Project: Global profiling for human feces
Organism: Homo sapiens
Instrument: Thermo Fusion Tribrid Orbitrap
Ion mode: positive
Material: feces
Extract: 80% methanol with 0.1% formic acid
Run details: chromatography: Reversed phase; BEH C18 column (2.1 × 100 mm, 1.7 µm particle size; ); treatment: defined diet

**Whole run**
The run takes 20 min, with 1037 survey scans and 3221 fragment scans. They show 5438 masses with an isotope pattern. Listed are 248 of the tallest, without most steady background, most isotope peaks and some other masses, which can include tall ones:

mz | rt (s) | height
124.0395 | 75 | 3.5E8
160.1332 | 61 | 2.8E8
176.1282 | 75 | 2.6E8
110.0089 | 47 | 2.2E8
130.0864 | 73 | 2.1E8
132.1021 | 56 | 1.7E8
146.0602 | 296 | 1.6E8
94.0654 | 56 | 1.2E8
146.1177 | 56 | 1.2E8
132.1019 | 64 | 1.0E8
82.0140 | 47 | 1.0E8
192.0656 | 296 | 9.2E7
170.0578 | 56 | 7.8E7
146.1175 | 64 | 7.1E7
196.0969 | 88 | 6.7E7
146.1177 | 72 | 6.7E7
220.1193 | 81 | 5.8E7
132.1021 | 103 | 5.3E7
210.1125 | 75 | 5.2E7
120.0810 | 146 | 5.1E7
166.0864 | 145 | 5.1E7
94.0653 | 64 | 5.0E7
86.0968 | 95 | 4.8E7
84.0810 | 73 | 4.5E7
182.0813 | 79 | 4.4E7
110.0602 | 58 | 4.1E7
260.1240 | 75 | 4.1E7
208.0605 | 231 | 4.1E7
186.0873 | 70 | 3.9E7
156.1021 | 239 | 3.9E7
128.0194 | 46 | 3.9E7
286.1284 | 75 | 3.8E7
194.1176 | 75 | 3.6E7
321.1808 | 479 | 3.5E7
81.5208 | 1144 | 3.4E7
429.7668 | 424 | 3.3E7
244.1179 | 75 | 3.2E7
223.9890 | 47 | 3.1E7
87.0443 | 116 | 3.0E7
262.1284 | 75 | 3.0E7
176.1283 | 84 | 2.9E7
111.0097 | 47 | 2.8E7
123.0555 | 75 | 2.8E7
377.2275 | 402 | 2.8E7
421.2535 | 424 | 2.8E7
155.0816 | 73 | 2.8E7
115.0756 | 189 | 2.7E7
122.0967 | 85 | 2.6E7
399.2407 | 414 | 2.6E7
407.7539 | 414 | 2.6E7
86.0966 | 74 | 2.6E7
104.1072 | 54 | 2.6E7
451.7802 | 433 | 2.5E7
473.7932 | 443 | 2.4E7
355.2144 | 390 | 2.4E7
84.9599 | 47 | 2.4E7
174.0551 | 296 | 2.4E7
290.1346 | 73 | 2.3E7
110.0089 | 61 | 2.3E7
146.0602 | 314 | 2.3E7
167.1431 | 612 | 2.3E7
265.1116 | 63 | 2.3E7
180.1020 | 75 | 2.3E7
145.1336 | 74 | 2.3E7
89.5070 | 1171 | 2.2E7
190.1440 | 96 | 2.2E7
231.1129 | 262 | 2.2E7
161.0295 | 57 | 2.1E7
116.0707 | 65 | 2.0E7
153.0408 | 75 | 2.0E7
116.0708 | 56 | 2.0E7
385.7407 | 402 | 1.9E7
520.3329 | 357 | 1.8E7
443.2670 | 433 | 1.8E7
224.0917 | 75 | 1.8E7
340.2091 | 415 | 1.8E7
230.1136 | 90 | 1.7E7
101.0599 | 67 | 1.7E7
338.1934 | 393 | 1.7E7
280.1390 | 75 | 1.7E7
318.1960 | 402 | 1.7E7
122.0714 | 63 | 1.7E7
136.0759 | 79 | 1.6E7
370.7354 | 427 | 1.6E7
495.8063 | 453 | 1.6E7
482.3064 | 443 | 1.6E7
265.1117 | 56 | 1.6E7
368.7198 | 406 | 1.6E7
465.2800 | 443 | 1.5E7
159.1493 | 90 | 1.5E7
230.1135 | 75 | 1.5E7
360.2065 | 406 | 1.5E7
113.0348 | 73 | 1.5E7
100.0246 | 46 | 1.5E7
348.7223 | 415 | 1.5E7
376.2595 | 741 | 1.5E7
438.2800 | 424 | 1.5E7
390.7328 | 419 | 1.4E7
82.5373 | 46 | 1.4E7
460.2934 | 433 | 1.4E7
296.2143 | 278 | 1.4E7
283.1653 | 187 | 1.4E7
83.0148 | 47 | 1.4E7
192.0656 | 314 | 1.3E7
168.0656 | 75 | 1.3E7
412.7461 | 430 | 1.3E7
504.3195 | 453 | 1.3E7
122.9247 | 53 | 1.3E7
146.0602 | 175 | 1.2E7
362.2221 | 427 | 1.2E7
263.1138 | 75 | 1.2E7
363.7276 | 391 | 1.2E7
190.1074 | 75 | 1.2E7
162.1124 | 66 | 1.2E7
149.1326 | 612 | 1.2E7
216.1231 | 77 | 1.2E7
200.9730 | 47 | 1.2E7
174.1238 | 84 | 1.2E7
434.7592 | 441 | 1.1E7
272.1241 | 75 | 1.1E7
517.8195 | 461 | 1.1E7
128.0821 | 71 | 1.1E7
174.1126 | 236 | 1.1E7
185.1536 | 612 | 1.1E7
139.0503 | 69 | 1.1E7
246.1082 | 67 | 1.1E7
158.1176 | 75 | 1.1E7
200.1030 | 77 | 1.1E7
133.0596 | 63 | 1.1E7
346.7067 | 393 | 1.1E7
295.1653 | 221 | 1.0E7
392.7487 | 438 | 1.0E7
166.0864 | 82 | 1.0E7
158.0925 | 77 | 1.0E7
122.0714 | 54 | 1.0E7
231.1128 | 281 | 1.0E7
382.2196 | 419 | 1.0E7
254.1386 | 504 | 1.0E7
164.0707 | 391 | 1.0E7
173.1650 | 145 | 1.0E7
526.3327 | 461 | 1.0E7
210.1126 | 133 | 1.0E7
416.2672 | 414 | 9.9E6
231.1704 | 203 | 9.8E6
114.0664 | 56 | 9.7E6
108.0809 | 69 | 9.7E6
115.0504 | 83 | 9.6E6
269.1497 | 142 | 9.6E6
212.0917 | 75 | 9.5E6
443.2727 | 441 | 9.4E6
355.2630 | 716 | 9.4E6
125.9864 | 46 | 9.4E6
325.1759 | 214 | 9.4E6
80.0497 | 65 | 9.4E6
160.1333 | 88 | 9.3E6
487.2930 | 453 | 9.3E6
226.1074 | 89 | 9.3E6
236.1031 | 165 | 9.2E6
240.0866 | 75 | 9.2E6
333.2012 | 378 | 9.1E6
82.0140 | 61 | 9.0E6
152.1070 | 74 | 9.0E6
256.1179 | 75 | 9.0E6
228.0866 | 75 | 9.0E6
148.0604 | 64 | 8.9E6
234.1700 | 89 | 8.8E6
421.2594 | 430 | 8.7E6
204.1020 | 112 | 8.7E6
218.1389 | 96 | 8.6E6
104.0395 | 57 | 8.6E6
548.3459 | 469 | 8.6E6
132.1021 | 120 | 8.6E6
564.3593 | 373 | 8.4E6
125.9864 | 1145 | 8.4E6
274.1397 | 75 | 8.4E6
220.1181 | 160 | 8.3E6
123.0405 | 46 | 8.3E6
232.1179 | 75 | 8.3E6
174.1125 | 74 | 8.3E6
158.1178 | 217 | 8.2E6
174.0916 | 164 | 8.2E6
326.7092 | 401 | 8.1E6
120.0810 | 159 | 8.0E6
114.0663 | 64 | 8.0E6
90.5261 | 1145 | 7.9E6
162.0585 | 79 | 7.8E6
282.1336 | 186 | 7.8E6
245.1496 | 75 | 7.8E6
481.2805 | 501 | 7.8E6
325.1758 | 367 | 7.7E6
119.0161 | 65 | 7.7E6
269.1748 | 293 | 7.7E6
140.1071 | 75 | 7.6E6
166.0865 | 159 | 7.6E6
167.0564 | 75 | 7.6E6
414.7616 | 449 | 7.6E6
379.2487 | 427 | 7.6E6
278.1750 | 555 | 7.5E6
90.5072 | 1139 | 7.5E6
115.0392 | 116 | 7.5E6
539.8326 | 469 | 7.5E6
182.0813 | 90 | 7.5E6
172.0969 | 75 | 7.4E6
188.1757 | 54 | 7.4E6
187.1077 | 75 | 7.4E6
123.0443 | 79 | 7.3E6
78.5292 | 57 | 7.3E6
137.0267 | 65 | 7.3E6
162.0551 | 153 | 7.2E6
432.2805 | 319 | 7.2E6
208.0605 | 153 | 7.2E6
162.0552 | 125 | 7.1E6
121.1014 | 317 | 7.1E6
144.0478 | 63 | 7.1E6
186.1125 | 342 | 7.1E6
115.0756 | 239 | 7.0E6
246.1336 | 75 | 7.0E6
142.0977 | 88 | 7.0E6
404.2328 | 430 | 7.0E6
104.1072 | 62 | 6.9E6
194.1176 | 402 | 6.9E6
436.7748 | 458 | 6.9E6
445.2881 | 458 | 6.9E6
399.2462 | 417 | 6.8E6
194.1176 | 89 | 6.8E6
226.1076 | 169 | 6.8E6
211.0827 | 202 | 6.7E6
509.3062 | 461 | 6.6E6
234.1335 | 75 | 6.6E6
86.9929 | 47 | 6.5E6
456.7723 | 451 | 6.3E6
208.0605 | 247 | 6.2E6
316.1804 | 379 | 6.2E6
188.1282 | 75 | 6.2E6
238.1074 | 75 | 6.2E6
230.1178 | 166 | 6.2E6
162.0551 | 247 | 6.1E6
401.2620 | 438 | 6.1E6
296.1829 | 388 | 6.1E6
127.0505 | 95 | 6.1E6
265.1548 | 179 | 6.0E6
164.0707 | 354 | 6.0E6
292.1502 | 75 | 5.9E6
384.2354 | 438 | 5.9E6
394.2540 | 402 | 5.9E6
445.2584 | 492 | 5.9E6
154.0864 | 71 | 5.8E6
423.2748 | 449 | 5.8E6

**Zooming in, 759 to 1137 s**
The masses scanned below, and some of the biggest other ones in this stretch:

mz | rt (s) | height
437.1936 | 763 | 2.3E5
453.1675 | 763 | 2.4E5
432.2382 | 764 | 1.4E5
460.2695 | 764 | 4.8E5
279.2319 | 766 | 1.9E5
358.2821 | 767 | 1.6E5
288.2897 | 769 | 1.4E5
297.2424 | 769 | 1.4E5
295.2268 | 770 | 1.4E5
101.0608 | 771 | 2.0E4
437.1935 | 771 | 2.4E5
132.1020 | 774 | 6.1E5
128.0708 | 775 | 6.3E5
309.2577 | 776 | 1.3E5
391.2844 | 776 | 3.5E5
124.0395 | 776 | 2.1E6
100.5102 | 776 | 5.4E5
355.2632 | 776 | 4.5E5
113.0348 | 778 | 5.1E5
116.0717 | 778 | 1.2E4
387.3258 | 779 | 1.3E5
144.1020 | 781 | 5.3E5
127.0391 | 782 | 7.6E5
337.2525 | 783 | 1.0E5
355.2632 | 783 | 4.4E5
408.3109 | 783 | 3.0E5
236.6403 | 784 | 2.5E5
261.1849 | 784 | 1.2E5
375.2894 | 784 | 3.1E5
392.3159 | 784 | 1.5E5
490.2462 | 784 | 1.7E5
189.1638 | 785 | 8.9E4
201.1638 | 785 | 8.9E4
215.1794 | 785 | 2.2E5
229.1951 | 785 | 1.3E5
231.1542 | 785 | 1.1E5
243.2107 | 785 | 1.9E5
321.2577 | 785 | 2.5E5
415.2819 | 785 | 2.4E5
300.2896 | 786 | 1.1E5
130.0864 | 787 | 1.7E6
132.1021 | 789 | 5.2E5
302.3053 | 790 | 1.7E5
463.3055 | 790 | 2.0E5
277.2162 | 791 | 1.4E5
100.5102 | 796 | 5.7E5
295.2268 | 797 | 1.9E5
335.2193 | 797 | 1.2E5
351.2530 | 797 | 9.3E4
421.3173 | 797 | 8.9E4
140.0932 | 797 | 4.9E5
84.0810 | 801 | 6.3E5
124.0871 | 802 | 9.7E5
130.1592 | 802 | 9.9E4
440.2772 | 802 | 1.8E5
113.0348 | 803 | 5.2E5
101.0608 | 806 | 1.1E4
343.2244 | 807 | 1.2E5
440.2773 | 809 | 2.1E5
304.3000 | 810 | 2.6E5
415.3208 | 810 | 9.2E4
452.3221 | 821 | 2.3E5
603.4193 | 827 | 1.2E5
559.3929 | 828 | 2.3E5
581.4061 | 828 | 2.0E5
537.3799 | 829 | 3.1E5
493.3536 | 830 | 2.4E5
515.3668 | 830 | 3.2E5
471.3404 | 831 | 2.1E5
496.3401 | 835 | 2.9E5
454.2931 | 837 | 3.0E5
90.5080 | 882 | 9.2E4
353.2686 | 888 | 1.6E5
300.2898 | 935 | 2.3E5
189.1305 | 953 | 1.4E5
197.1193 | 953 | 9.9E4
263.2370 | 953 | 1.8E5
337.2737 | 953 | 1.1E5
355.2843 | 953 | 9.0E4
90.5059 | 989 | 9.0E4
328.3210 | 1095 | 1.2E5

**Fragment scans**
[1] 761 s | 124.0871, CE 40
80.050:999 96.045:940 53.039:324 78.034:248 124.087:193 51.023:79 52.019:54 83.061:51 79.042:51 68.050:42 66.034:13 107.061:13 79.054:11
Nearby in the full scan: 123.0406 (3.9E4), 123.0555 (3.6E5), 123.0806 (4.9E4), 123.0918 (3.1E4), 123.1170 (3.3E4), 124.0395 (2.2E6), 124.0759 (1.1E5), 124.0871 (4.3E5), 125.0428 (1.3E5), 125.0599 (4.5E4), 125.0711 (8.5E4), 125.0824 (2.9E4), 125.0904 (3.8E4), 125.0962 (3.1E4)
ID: Assigned ions: 80.050 C5H6N+, 78.034 C5H4N+, 53.039 C4H5+. C6H10N3+; most likely C6H9N3 as [M+H]+. No structure assigned. Estimated probability 0.99.
Structure candidates for C6H9N3 [M+H]+, most likely first: benzene-1,3,5-triamine, Nc1cc(N)cc(N)c1 0.12; 2,5-dimethylpyrimidin-4-amine, Cc1ncc(C)c(N)n1 0.05; 2-amino-4,6-dimethylpyrimidine, Cc1cc(C)nc(N)n1 0.04; not listed 0.79

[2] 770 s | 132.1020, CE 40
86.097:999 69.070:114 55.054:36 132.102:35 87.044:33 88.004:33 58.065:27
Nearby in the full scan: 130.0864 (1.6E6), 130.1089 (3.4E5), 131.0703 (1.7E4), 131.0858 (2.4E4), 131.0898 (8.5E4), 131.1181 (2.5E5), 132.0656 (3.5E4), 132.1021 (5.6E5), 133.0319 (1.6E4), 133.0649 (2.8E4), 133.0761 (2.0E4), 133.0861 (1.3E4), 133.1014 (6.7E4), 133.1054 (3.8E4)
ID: Mass differences fit CH2O2 to 86.097. Fragment formulas: 86.097 C5H12N+, 69.070 C5H9+. Tentatively Isoleucine, CCC(C)C(N)C(=O)O or a related isomer (C6H13NO2, [M+H]+). Estimated probability 0.53. Likely class: Carboxylic acids and derivatives.
Structure candidates for C6H13NO2 [M+H]+, most likely first: Isoleucine, CCC(C)C(N)C(=O)O 0.26; Leucine, CC(C)CC(N)C(=O)O 0.09; Norleucine, CCCCC(N)C(=O)O 0.03; not listed 0.62

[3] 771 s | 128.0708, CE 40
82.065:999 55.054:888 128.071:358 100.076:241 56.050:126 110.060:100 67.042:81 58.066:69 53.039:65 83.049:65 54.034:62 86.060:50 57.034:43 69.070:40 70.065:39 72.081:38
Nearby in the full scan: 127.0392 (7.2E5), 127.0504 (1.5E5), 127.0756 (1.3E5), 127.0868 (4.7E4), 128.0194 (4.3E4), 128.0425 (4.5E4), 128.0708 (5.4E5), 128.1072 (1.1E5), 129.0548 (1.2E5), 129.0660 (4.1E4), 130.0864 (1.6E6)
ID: Assigned product ions: 82.065 C5H8N+, 55.054 C4H7+. Composition C6H10NO2+; not identified further. Estimated probability 1.00.

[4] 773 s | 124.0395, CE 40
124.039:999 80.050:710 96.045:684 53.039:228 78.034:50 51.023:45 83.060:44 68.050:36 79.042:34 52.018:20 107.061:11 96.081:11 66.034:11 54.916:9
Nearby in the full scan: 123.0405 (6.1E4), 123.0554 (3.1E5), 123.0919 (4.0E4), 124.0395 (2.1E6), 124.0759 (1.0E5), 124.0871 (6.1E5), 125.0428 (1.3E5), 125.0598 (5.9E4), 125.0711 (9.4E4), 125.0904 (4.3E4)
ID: Assigned product ions: 96.045 C5H6NO+, 80.050 C5H6N+, 78.034 C5H4N+, 53.039 C4H5+. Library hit: nicotinic acid; C6H5NO2; [M+H]+; O=C(O)c1cccnc1. Could also be Isonicotinic acid (O=C(O)c1ccncc1). Class: Organoheterocyclic compounds > Pyridines and derivatives.

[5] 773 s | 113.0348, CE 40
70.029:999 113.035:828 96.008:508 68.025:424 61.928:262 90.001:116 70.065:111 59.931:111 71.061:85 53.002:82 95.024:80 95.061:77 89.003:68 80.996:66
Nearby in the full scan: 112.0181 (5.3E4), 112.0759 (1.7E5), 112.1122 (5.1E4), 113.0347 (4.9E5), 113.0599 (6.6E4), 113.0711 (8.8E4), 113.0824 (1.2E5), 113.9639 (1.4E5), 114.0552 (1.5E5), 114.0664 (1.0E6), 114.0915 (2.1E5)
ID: Mass differences fit NH3 to 96.008, HNCO to 70.029. Assigned product ions: 96.008 C4H2NO2+, 70.029 C3H4NO+. Tentatively Uracil, O=c1cc[nH]c(=O)[nH]1 (C4H4N2O2, [M+H]+). Estimated probability 0.51.
Structure candidates for C4H4N2O2 [M+H]+, most likely first: Uracil, O=c1cc[nH]c(=O)[nH]1 0.51; 4-iminooxazin-3-one, N=c1cco[nH]c1=O 0.06; not listed 0.43

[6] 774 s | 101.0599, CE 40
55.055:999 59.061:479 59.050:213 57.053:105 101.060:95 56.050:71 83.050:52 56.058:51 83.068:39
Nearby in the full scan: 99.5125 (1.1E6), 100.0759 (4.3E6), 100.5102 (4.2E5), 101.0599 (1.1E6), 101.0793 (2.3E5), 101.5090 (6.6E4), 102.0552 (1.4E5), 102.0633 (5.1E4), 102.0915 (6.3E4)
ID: Mass differences fit C2H2O to 59.050, CH2O2 to 55.055. Composition C5H9O2+; not identified further. A better scan would help confirm this. Estimated probability 0.98.

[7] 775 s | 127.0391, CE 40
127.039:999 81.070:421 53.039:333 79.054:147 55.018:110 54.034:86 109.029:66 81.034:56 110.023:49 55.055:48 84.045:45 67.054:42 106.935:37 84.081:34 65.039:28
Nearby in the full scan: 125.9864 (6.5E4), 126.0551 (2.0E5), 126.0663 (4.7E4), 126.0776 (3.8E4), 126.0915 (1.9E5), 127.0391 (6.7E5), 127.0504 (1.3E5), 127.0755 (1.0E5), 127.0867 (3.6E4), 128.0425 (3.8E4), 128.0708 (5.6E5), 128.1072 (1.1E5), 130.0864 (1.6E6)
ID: Mass differences fit H2O to 109.029, CH2O2 to 81.034, C2H2O3 to 53.039. Fragment formulas: 55.018 C3H3O+, 53.039 C4H5+. Composition C6H7O3+; not identified further.

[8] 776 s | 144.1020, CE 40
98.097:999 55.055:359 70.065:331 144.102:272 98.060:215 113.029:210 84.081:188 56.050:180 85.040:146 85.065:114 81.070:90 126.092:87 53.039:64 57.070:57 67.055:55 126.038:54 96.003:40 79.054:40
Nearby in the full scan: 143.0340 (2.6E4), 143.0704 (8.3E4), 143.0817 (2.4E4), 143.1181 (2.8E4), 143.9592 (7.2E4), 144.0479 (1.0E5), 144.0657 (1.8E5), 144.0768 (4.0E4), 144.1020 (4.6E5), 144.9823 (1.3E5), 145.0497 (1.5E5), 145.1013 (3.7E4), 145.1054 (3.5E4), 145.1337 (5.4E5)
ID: Fragments: 98.097 C6H12N+, 98.060 C5H8NO+, 84.081 C5H10N+, 70.065 C4H8N+, 56.050 C3H6N+, 55.055 C4H7+. Composition C7H14NO2+; not identified further. Estimated probability 1.00.

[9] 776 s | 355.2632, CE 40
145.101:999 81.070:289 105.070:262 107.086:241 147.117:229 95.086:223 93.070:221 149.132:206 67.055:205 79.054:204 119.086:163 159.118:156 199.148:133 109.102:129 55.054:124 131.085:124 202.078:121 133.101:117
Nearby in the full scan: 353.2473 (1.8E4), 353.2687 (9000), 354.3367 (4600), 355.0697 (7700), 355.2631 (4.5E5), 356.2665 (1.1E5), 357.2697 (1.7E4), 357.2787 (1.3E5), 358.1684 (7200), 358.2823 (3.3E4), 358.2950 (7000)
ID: Assigned ions: 145.101 C11H13+, 107.086 C8H11+, 105.070 C8H9+, 81.070 C6H9+. Composition C24H35O2+; not identified further. Estimated probability 1.00. Likely class: Steroids and steroid derivatives.
Structure candidates for C24H38O4 [M+H-2H2O]+, most likely first: Apocholic acid, CC(CCC(=O)O)C1CCC2=C3CCC4CC(O)CCC4(C)C3CC(O)C21C 0.16; CC(CCC(=O)O)C1CCC2C3C(O)CC4CCC=CC4(C)C3CC(O)C12C 0.11; not listed 0.73

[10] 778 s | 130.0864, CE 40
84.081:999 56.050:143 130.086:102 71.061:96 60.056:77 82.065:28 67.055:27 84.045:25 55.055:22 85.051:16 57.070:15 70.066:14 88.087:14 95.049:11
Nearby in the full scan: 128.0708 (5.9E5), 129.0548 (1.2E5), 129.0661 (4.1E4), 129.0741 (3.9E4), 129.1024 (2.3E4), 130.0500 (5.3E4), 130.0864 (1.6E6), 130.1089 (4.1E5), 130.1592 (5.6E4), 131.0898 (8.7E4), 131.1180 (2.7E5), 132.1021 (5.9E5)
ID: Fragments: 84.081 C5H10N+, 56.050 C3H6N+. C6H12NO2+; most likely C6H11NO2 as [M+H]+. No structure assigned. Estimated probability 0.99. Likely class: Carboxylic acids and derivatives.
Structure candidates for C6H11NO2 [M+H]+, most likely first: Pipecolic acid, O=C(O)C1CCCCN1 0.38; cycloleucine, NC1(C(=O)O)CCCC1 0.04; N-Methyl-L-proline, CN1CCCC1C(=O)O 0.04; not listed 0.54

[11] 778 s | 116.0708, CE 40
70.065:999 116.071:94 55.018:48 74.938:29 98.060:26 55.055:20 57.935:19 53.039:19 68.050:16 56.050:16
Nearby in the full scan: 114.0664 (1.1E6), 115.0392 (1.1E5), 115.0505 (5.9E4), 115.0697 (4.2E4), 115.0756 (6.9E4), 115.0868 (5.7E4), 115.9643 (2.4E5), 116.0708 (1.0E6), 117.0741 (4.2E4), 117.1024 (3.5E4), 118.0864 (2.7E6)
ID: Fragment formulas: 70.065 C4H8N+, 55.018 C3H3O+. C5H10NO2+; most likely C5H9NO2 as [M+H]+. No structure assigned. Estimated probability 0.93.
Structure candidates for C5H9NO2 [M+H]+, most likely first: Proline, O=C(O)C1CCCN1 0.48; 4-iminopentanoic acid, CC(=N)CCC(=O)O 0.06; not listed 0.46

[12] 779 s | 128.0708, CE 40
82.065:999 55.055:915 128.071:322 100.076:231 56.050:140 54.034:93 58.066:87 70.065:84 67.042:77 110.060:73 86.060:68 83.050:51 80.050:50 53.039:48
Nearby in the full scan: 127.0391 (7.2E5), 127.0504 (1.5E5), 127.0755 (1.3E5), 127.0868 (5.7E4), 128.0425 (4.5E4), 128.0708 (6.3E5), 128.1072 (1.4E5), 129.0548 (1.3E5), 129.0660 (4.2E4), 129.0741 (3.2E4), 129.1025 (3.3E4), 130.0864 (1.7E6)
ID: Fragment formulas: 100.076 C5H10NO+, 82.065 C5H8N+, 55.055 C4H7+. Composition C6H10NO2+; not identified further. Estimated probability 1.00.

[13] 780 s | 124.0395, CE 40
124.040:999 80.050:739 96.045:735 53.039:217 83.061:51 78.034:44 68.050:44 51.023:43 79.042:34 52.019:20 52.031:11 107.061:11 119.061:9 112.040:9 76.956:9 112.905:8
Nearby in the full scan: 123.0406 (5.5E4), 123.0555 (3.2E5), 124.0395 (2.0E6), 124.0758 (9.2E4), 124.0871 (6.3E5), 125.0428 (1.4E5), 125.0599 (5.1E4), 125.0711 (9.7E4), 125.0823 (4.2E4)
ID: Assigned ions: 96.045 C5H6NO+, 80.050 C5H6N+, 78.034 C5H4N+, 53.039 C4H5+. Neutral formula C6H5NO2 ([M+H]+); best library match nicotinic acid, SMILES O=C(O)c1cccnc1. The spectrum does not separate it from Isonicotinic acid (O=C(O)c1ccncc1). Class: Pyridines and derivatives.

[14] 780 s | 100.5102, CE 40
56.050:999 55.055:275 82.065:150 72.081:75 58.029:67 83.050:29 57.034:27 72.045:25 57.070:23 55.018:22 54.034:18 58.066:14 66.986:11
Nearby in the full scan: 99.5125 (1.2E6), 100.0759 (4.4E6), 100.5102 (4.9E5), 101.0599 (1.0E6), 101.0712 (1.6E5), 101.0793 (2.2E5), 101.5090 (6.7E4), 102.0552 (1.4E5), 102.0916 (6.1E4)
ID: No confident formula. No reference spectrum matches. The spectrum may be mixed.

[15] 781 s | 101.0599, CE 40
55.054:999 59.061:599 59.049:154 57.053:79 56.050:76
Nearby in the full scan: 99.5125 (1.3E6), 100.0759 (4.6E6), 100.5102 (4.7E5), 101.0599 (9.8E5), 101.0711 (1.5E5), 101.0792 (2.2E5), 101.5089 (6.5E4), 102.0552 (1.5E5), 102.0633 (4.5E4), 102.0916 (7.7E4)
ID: Mass differences fit C2H2O to 59.049, CH2O2 to 55.054. Assigned product ions: 59.049 C3H7O+, 55.054 C4H7+. C5H9O2+; most likely C5H8O2 as [M+H]+. No structure assigned. Estimated probability 0.86.
Structure candidates for C5H8O2 [M+H]+, most likely first: 5-valerolactone, O=C1CCCCO1 0.16; 3,3-Dimethylacrylic acid, CC(C)=CC(=O)O 0.06; 4-pentenoic acid, C=CCCC(=O)O 0.05; Tiglic acid, CC=C(C)C(=O)O 0.05; Gamma-Valerolactone, CC1CCC(=O)O1 0.03; not listed 0.65

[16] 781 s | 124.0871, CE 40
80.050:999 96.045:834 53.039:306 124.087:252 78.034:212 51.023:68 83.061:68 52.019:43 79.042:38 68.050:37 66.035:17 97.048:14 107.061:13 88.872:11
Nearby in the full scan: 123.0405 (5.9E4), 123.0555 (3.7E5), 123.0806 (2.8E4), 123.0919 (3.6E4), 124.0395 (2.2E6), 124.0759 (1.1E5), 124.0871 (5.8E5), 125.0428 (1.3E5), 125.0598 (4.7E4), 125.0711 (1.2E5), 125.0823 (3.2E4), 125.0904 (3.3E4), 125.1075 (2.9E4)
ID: Peaks explained: 83.061 C4H7N2+, 80.050 C5H6N+, 78.034 C5H4N+, 53.039 C4H5+, 52.019 C3H2N+, 51.023 C4H3+. C6H10N3+; most likely C6H9N3 as [M+H]+. No structure assigned. Estimated probability 0.99.
Structure candidates for C6H9N3 [M+H]+, most likely first: benzene-1,3,5-triamine, Nc1cc(N)cc(N)c1 0.12; 2,5-dimethylpyrimidin-4-amine, Cc1ncc(C)c(N)n1 0.05; 2-amino-4,6-dimethylpyrimidine, Cc1cc(C)nc(N)n1 0.04; not listed 0.79

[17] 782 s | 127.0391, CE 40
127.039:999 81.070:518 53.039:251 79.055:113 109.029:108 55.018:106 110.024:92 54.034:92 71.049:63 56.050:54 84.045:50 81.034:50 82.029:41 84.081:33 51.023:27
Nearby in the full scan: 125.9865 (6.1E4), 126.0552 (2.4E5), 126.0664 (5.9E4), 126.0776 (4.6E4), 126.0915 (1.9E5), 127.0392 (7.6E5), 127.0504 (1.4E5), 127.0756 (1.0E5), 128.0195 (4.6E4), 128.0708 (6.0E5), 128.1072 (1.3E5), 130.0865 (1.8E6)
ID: Mass differences fit H2O to 109.029, C2H2O3 to 53.039. Fragment formulas: 109.029 C6H5O2+, 71.049 C4H7O+, 55.018 C3H3O+, 53.039 C4H5+. Composition C6H7O3+; not identified further.

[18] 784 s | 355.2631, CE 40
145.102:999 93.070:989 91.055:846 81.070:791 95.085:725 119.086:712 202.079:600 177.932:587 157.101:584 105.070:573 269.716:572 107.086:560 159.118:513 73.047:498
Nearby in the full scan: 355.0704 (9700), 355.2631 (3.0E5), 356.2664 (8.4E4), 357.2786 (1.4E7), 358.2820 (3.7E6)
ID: Assigned ions: 145.102 C11H13+, 119.086 C9H11+, 95.085 C7H11+, 93.070 C7H9+, 91.055 C7H7+, 81.070 C6H9+. Ion formula probably C24H35O2+. Estimated probability 0.71.
Structure candidates, most likely first: CC(=O)OC1CCC2(C)C(CCC3C2CCC24C=C=CCC2CCC34)C1 as [M+H]+ 0.25; C=C(C)C1=CCC2C3CC=C4CC(OC(C)=O)CCC4(C)C3CCC12C as [M+H]+ 0.06; C#CCC(C)C1CCC2C(=CC=C3CC(O)CC(O)C3=C)CCCC21C as [M+H]+ 0.05; Apocholic acid, CC(CCC(=O)O)C1CCC2=C3CCC4CC(O)CCC4(C)C3CC(O)C21C as [M+H-2H2O]+ 0.03; not listed 0.61

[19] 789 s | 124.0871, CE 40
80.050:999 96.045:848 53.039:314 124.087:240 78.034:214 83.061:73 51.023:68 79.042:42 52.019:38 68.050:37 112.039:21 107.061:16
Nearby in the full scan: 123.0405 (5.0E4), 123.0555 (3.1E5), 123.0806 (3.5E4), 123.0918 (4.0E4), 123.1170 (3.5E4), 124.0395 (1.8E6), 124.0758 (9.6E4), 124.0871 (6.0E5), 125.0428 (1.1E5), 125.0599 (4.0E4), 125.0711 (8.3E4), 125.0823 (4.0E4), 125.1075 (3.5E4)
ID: Assigned product ions: 83.061 C4H7N2+, 80.050 C5H6N+, 78.034 C5H4N+, 53.039 C4H5+. C6H10N3+; most likely C6H9N3 as [M+H]+. No structure assigned. Estimated probability 0.99.
Structure candidates for C6H9N3 [M+H]+, most likely first: benzene-1,3,5-triamine, Nc1cc(N)cc(N)c1 0.12; 2,5-dimethylpyrimidin-4-amine, Cc1ncc(C)c(N)n1 0.05; 2-amino-4,6-dimethylpyrimidine, Cc1cc(C)nc(N)n1 0.04; not listed 0.79

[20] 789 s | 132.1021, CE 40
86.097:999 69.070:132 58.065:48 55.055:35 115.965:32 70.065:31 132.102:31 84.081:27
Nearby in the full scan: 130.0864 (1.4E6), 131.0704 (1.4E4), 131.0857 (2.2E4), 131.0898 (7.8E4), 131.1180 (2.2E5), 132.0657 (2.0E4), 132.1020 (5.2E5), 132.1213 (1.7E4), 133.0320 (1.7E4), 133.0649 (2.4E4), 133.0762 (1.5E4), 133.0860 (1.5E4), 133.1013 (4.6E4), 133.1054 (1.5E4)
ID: Mass differences fit CH2O2 to 86.097. Assigned product ions: 86.097 C5H12N+, 69.070 C5H9+. Tentatively Isoleucine, CCC(C)C(N)C(=O)O or a related isomer (C6H13NO2, [M+H]+). Estimated probability 0.53. Likely class: Carboxylic acids and derivatives.
Structure candidates for C6H13NO2 [M+H]+, most likely first: Isoleucine, CCC(C)C(N)C(=O)O 0.26; Leucine, CC(C)CC(N)C(=O)O 0.09; Norleucine, CCCCC(N)C(=O)O 0.03; not listed 0.62

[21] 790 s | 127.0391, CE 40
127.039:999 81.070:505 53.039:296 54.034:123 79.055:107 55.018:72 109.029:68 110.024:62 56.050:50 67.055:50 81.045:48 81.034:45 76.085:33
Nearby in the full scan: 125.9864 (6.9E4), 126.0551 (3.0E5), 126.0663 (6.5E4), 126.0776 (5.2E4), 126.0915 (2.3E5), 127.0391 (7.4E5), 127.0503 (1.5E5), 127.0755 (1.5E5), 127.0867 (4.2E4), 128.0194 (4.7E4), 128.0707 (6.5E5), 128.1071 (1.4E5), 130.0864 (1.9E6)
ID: Mass differences fit H2O to 109.029, C2H2O3 to 53.039. Assigned ions: 109.029 C6H5O2+, 81.034 C5H5O+, 55.018 C3H3O+, 53.039 C4H5+. Composition C6H7O3+; not identified further.

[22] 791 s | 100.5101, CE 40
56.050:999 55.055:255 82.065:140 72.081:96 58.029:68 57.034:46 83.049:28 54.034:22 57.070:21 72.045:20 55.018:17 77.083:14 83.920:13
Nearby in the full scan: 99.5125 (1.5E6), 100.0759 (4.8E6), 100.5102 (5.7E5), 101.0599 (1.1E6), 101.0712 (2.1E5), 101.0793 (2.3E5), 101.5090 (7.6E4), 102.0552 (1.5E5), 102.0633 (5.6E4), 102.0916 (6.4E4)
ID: No confident formula. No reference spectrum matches. The spectrum may be mixed.

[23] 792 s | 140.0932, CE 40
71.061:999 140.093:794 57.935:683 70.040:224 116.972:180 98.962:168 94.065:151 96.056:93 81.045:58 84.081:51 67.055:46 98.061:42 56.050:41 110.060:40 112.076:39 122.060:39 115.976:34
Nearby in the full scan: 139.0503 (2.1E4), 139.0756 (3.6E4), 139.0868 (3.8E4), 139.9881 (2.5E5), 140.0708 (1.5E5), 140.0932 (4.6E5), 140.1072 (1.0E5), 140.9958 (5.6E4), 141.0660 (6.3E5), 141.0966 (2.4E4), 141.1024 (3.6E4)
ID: Assigned ions: 96.056 C4H6N3+, 81.045 C4H5N2+, 71.061 C3H7N2+, 56.050 C3H6N+. C5H10N5+; most likely C5H9N5 as [M+H]+. No structure assigned. Estimated probability 0.98. Likely class: Organonitrogen compounds.
Structure candidates for C5H9N5 [M+H]+, most likely first: 2-N,2-N-dimethyl-1,3,5-triazine-2,4-diamine, CN(C)c1ncnc(N)n1 0.60; not listed 0.40

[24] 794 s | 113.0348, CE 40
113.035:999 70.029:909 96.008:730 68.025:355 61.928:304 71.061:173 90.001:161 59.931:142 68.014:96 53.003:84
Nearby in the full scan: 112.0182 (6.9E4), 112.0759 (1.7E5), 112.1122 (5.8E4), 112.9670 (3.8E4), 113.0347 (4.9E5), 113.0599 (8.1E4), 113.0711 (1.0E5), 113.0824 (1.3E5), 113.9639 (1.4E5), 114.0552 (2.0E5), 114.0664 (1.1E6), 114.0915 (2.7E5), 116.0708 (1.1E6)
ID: Mass differences fit NH3 to 96.008, HNCO to 70.029, CH3NO to 68.014. Fragment formulas: 96.008 C4H2NO2+, 70.029 C3H4NO+, 68.014 C3H2NO+. Tentatively Uracil, O=c1cc[nH]c(=O)[nH]1 (C4H4N2O2, [M+H]+). Estimated probability 0.52.
Structure candidates for C4H4N2O2 [M+H]+, most likely first: Uracil, O=c1cc[nH]c(=O)[nH]1 0.52; 4-iminooxazin-3-one, N=c1cco[nH]c1=O 0.06; not listed 0.42

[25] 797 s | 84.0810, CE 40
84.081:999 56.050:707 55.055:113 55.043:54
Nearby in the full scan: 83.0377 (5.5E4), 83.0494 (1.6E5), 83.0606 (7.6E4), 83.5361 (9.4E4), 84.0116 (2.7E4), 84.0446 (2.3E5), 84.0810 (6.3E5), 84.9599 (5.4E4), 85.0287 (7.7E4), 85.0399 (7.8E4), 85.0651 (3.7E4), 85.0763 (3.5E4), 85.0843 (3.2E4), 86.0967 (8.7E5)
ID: Mass differences fit C2H4 to 56.050. Assigned product ions: 56.050 C3H6N+, 55.055 C4H7+. C5H10N+; most likely C5H9N as [M+H]+. No structure assigned. Estimated probability 0.75.
Structure candidates for C5H9N [M+H]+, most likely first: Pentanenitrile, CCCCC#N 0.08; 2-Methylbutyronitrile, CCC(C)C#N 0.05; 2-methyl-1-azabicyclo[1.1.1]pentane, CC1C2CN1C2 0.04; not listed 0.83

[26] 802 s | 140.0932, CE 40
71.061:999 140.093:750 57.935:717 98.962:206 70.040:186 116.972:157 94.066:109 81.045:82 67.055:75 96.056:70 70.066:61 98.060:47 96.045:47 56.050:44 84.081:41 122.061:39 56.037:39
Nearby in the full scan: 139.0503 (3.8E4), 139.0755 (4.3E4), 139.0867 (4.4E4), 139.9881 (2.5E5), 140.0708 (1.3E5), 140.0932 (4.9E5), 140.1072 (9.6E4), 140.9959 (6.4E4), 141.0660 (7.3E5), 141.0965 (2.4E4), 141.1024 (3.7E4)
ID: Assigned product ions: 81.045 C4H5N2+, 71.061 C3H7N2+. C5H10N5+; most likely C5H9N5 as [M+H]+. No structure assigned. The spectrum may be mixed.

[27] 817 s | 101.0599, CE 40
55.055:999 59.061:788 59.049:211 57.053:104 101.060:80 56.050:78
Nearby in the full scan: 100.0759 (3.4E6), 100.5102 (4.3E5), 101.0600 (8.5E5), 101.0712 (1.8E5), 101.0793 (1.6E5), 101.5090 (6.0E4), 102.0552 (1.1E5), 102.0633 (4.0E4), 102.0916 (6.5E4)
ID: Mass differences fit C2H2O to 59.049, CH2O2 to 55.055. Assigned ions: 59.049 C3H7O+, 55.055 C4H7+. C5H9O2+; most likely C5H8O2 as [M+H]+. No structure assigned. Estimated probability 0.86.
Structure candidates for C5H8O2 [M+H]+, most likely first: 5-valerolactone, O=C1CCCCO1 0.16; 3,3-Dimethylacrylic acid, CC(C)=CC(=O)O 0.06; 4-pentenoic acid, C=CCCC(=O)O 0.05; Tiglic acid, CC=C(C)C(=O)O 0.05; Gamma-Valerolactone, CC1CCC(=O)O1 0.03; not listed 0.65

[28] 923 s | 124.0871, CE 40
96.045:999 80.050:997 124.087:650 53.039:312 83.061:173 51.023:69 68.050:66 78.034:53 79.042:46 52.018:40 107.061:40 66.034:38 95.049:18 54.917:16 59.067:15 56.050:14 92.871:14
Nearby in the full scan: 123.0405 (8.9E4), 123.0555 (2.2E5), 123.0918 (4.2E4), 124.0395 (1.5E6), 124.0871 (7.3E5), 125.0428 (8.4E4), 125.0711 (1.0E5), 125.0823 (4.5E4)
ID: Assigned ions: 83.061 C4H7N2+, 80.050 C5H6N+, 53.039 C4H5+, 51.023 C4H3+. C6H10N3+; most likely C6H9N3 as [M+H]+. No structure assigned. Estimated probability 0.99. The spectrum may be mixed.
Structure candidates for C6H9N3 [M+H]+, most likely first: benzene-1,3,5-triamine, Nc1cc(N)cc(N)c1 0.12; 2,5-dimethylpyrimidin-4-amine, Cc1ncc(C)c(N)n1 0.05; 2-amino-4,6-dimethylpyrimidine, Cc1cc(C)nc(N)n1 0.04; not listed 0.79

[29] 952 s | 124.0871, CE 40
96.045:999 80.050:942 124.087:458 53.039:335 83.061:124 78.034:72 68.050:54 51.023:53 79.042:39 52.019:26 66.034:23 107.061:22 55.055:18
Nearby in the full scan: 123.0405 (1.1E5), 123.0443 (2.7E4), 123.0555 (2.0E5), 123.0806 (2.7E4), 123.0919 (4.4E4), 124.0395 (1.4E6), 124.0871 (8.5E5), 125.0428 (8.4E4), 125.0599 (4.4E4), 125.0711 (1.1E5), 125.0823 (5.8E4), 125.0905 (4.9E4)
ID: Fragment formulas: 83.061 C4H7N2+, 80.050 C5H6N+, 53.039 C4H5+. C6H10N3+; most likely C6H9N3 as [M+H]+. No structure assigned. Estimated probability 0.99. The spectrum may be mixed.
Structure candidates for C6H9N3 [M+H]+, most likely first: benzene-1,3,5-triamine, Nc1cc(N)cc(N)c1 0.12; 2,5-dimethylpyrimidin-4-amine, Cc1ncc(C)c(N)n1 0.05; 2-amino-4,6-dimethylpyrimidine, Cc1cc(C)nc(N)n1 0.04; not listed 0.79

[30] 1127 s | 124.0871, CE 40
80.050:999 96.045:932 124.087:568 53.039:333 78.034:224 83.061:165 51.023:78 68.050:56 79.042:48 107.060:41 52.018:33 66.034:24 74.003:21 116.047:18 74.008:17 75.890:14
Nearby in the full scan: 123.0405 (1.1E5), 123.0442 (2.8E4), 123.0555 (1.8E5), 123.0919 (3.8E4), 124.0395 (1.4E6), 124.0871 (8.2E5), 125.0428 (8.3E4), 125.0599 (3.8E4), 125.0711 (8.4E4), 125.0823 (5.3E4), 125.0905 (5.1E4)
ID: Assigned product ions: 83.061 C4H7N2+, 80.050 C5H6N+, 78.034 C5H4N+, 53.039 C4H5+. C6H10N3+; most likely C6H9N3 as [M+H]+. No structure assigned. Estimated probability 0.99.
Structure candidates for C6H9N3 [M+H]+, most likely first: benzene-1,3,5-triamine, Nc1cc(N)cc(N)c1 0.12; 2,5-dimethylpyrimidin-4-amine, Cc1ncc(C)c(N)n1 0.05; 2-amino-4,6-dimethylpyrimidine, Cc1cc(C)nc(N)n1 0.04; not listed 0.79

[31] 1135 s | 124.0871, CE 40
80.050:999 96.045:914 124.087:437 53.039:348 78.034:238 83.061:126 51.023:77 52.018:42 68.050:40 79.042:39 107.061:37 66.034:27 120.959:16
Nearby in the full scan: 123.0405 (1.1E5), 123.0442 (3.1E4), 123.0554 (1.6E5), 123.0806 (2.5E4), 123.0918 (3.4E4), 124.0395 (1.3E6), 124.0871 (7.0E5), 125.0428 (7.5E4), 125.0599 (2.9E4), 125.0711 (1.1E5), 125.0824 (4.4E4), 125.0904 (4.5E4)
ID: Peaks explained: 80.050 C5H6N+, 78.034 C5H4N+, 53.039 C4H5+. C6H10N3+; most likely C6H9N3 as [M+H]+. No structure assigned. Estimated probability 0.99.
Structure candidates for C6H9N3 [M+H]+, most likely first: benzene-1,3,5-triamine, Nc1cc(N)cc(N)c1 0.12; 2,5-dimethylpyrimidin-4-amine, Cc1ncc(C)c(N)n1 0.05; 2-amino-4,6-dimethylpyrimidine, Cc1cc(C)nc(N)n1 0.04; not listed 0.79

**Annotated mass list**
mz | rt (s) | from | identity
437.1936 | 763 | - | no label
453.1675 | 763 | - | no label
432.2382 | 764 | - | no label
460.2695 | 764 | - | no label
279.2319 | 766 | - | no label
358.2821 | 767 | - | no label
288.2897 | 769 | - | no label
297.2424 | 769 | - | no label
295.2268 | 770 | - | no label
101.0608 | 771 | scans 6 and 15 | probably C5H8O2 [M+H]+
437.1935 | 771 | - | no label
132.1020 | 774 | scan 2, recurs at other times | tentatively Isoleucine or an isomer, C6H13NO2 [M+H]+ (perhaps background, or a peak's tail)
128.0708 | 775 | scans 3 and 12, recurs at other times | C6H10NO2+ (perhaps background, or a peak's tail)
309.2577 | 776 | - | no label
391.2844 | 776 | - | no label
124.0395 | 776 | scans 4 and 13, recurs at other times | putatively nicotinic acid or an isomer, C6H5NO2 [M+H]+ (perhaps background, or a peak's tail)
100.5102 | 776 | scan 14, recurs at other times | no label (perhaps background, or a peak's tail)
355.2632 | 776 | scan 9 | C24H35O2+
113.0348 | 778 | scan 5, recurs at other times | tentatively Uracil, C4H4N2O2 [M+H]+ (perhaps background, or a peak's tail)
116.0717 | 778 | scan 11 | probably C5H9NO2 [M+H]+
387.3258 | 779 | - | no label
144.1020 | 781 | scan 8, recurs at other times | C7H14NO2+ (perhaps background, or a peak's tail)
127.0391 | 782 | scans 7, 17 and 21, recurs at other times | probably C6H7O3+ (perhaps background, or a peak's tail)
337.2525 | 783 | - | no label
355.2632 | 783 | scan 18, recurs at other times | tentatively C24H35O2+ (perhaps background, or a peak's tail)
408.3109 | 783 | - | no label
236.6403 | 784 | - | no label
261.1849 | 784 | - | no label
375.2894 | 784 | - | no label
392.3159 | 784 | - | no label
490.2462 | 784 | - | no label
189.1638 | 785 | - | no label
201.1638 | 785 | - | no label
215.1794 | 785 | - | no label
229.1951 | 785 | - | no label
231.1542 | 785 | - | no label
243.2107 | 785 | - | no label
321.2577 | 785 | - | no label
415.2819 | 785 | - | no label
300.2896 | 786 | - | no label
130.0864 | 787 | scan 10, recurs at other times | probably C6H11NO2 [M+H]+ (perhaps background, or a peak's tail)
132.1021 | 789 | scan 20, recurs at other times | tentatively Isoleucine or an isomer, C6H13NO2 [M+H]+ (perhaps background, or a peak's tail)
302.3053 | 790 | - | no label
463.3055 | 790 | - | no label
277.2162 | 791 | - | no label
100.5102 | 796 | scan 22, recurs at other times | no label (perhaps background, or a peak's tail)
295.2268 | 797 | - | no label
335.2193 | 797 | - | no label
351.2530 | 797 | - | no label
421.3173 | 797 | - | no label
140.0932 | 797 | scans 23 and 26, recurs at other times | probably C5H9N5 [M+H]+ (perhaps background, or a peak's tail)
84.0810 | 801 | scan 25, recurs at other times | probably C5H9N [M+H]+ (perhaps background, or a peak's tail)
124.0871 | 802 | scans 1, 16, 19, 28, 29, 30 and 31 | probably C6H9N3 [M+H]+
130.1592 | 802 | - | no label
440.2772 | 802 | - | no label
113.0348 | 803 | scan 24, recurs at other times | tentatively Uracil, C4H4N2O2 [M+H]+ (perhaps background, or a peak's tail)
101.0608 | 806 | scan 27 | probably C5H8O2 [M+H]+
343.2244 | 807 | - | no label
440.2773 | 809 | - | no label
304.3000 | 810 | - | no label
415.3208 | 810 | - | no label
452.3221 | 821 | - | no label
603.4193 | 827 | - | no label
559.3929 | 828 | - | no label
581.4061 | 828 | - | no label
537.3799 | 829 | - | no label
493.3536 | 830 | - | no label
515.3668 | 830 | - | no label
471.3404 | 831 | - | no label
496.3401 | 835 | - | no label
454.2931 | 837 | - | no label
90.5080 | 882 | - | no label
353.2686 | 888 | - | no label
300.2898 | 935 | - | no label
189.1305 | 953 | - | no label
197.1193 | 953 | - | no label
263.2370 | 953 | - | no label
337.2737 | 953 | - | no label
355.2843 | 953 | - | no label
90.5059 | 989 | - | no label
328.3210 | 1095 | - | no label